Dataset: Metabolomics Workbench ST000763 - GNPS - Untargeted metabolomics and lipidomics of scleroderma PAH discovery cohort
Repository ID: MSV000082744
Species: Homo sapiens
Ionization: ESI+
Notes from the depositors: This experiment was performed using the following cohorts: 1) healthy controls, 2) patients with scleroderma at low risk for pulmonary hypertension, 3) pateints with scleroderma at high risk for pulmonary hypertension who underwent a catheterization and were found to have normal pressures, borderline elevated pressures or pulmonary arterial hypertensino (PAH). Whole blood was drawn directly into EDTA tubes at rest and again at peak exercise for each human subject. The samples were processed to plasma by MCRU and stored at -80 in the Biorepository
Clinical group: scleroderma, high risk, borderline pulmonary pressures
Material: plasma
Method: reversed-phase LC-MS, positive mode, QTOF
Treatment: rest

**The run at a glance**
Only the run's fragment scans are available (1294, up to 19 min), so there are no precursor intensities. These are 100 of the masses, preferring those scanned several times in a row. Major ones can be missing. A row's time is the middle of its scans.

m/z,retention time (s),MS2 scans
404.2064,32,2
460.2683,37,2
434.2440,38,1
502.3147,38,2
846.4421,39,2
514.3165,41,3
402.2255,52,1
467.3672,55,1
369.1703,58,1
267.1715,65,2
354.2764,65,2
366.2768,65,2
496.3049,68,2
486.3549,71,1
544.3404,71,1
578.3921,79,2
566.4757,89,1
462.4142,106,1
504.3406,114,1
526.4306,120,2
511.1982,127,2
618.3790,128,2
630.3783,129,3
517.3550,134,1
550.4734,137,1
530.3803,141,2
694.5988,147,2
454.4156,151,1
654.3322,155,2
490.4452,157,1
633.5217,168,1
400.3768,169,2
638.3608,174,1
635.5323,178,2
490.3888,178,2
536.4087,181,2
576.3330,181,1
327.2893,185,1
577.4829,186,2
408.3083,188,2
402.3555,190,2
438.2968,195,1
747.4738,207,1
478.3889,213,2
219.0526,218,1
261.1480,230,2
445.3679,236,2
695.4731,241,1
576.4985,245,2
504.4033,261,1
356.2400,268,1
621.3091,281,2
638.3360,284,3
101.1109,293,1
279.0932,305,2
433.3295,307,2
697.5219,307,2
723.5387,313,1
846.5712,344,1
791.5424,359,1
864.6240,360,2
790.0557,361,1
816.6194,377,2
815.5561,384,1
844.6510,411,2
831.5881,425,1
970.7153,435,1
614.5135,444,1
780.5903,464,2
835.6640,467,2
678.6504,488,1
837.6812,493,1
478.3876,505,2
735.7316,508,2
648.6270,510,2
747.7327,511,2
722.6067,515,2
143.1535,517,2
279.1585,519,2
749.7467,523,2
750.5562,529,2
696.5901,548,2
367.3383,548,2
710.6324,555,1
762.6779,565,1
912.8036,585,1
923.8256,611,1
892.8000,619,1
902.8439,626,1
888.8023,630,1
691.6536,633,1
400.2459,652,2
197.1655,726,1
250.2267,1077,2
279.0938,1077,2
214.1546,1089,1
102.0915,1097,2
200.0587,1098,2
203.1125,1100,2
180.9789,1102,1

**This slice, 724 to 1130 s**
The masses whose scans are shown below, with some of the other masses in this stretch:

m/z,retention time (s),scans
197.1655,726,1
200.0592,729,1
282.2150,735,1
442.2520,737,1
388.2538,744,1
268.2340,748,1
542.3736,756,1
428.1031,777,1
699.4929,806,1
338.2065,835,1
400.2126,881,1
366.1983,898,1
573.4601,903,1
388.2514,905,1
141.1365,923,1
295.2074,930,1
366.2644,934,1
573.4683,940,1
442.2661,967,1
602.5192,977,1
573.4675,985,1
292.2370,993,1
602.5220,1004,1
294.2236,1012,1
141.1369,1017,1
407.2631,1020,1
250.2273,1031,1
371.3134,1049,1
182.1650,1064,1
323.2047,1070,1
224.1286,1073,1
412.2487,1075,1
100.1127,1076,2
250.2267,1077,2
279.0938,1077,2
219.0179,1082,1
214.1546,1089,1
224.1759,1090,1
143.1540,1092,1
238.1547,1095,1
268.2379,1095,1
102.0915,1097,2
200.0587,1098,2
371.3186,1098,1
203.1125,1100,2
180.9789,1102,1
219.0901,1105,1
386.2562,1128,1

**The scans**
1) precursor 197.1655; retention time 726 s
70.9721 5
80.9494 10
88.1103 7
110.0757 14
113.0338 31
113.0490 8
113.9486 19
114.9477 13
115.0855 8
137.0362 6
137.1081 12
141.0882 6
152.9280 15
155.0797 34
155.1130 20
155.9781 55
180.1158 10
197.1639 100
Low-mass fragments fit 137.1081 C8H13N2+, 115.0855 C5H11N2O+.

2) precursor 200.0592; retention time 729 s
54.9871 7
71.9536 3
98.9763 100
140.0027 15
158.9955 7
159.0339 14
Reads as calcium adduct ion (CaC7H14NO3+).

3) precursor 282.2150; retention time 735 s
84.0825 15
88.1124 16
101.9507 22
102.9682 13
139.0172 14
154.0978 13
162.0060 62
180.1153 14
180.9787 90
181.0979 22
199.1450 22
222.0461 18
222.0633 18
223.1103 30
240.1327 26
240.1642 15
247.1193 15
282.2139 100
Low-mass fragments fit 88.1124 C5H14N+.

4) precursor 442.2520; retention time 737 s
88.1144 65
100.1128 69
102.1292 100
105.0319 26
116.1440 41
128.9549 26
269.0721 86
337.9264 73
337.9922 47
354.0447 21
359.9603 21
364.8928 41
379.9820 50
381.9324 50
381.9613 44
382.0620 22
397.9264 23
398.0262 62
Low-mass fragments fit 116.1440 C7H18N+, 100.1128 C6H14N+.

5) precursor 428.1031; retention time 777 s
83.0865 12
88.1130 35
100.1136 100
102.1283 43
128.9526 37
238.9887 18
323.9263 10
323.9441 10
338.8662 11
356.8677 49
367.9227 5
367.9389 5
Low-mass fragments fit 102.1283 C6H16N+, 88.1130 C5H14N+, 83.0865 C6H11+.

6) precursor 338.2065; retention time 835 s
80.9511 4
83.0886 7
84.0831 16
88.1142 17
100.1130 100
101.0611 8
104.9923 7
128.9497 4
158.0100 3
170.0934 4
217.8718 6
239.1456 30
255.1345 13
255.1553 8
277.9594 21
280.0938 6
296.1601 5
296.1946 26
Mass differences fit C2H2O to 296.1946. Low-mass fragments fit 100.1130 C6H14N+.

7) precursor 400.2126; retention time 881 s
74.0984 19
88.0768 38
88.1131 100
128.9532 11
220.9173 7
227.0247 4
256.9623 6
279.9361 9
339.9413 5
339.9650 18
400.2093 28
Formula candidates: C23H30NO5+, score 0.21. Low-mass fragments fit 88.1131 C5H14N+, 88.0768 C4H10NO+.

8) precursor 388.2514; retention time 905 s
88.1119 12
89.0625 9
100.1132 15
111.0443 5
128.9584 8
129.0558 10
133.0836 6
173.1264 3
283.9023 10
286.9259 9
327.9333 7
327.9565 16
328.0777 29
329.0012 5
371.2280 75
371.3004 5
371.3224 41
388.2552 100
Low-mass fragments fit 100.1132 C6H14N+, 88.1119 C5H14N+.

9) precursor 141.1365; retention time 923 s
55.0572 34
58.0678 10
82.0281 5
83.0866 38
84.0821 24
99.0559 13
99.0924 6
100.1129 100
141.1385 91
The ion is C8H17N2+.
Peak formulas, by exact mass: 141.1385 precursor; 100.1129 C6H14N+ (loss of C2H3N); 99.0924 C5H11N2+ (loss of C3H6); 83.0866 C6H11+ (loss of C2H6N2)

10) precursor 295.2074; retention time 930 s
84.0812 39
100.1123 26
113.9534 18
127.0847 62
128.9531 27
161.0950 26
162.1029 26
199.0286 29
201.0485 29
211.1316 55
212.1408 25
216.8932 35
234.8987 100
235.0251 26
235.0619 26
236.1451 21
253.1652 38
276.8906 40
Low-mass fragments fit 100.1123 C6H14N+, 84.0812 C5H10N+.

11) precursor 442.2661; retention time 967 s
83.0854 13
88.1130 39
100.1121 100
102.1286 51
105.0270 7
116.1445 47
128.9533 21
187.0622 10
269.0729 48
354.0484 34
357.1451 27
Low-mass fragments fit 116.1445 C7H18N+, 102.1286 C6H16N+, 100.1121 C6H14N+, 88.1130 C5H14N+, 83.0854 C6H11+.

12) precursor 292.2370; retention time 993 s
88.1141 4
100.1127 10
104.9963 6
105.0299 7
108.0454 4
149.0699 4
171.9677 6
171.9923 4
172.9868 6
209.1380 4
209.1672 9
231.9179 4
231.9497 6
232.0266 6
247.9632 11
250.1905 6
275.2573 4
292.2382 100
Mass differences fit C3H6 to 250.1905. Low-mass fragments fit 100.1127 C6H14N+.

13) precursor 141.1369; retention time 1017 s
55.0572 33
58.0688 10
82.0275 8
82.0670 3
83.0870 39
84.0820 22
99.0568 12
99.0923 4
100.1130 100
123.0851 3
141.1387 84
Unknown.

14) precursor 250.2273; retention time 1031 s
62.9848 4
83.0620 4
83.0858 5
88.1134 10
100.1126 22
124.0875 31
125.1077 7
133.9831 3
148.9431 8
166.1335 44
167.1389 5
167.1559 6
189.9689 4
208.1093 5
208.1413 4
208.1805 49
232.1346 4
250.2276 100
Tentative composition C15H28N3+. A better scan would help confirm this.
Peak formulas, by exact mass: 250.2276 precursor; 208.1805 C12H22N3+ (loss of C3H6); 166.1335 C9H16N3+ (loss of C6H12); 125.1077 C7H13N2+ (loss of C8H15N); 124.0875 C6H10N3+ (loss of C9H18); 100.1126 C6H14N+ (loss of C9H14N2); 83.0858 C6H11+ (loss of C9H17N3)

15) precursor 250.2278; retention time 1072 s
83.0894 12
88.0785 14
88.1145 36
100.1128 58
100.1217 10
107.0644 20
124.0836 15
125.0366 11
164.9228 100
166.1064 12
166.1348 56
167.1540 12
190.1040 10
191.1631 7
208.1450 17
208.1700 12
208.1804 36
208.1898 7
Mass differences fit C3H6 to 208.1804. Low-mass fragments fit 167.1540 C10H19N2+, 100.1128 C6H14N+.

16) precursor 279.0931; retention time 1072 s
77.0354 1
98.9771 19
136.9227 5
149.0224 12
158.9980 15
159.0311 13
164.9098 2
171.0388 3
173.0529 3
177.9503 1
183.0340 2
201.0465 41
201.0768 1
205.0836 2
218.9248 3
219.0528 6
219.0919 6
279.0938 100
Likely Triphenylphosphine oxide, O=P(c1ccccc1)(c1ccccc1)c1ccccc1 or a close isomer (C18H15OP, [M+H]+).

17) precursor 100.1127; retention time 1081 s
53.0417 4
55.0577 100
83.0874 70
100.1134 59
The ion is C6H14N+.

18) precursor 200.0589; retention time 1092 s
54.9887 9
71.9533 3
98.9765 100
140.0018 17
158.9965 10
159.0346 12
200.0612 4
Reads as calcium adduct ion (CaC7H14NO3+).

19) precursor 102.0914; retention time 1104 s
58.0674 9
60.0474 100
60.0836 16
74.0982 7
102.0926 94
Tentative composition C5H12NO+.

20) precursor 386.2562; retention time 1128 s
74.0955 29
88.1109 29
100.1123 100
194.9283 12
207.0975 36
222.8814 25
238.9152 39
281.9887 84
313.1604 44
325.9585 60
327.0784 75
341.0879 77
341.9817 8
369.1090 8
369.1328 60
Low-mass fragments fit 100.1123 C6H14N+, 88.1109 C5H14N+, 74.0955 C4H12N+.

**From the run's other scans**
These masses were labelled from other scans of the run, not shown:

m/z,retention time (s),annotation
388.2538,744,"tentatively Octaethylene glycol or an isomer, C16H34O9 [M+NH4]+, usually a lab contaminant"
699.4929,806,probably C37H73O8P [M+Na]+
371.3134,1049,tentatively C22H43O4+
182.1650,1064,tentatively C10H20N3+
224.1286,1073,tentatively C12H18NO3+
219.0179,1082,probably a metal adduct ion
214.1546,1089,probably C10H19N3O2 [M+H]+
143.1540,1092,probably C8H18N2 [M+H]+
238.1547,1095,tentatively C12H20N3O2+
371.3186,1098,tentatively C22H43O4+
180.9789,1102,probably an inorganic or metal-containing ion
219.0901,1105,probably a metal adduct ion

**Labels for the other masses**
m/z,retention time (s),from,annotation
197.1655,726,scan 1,unknown
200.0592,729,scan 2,probably a calcium adduct ion
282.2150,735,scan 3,unknown
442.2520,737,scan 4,unknown
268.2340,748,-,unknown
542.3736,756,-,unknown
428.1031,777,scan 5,unknown
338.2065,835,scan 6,unknown
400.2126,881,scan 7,unknown
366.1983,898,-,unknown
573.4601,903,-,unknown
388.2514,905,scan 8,unknown
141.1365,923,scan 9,C8H17N2+
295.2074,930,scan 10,unknown
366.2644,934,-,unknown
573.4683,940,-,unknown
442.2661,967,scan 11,unknown
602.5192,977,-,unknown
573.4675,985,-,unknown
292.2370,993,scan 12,unknown
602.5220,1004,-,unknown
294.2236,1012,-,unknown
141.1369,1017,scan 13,unknown
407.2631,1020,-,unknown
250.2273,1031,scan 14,tentatively C15H28N3+
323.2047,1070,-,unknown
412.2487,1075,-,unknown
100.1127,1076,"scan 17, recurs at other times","probably C6H14N+ (perhaps background, or a peak's tail)"
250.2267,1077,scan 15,unknown
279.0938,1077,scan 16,"likely Triphenylphosphine oxide or an isomer, C18H15OP [M+H]+, usually a lab contaminant"
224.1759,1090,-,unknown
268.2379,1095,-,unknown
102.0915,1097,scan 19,tentatively C5H12NO+
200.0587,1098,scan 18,probably a calcium adduct ion
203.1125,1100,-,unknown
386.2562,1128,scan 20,unknown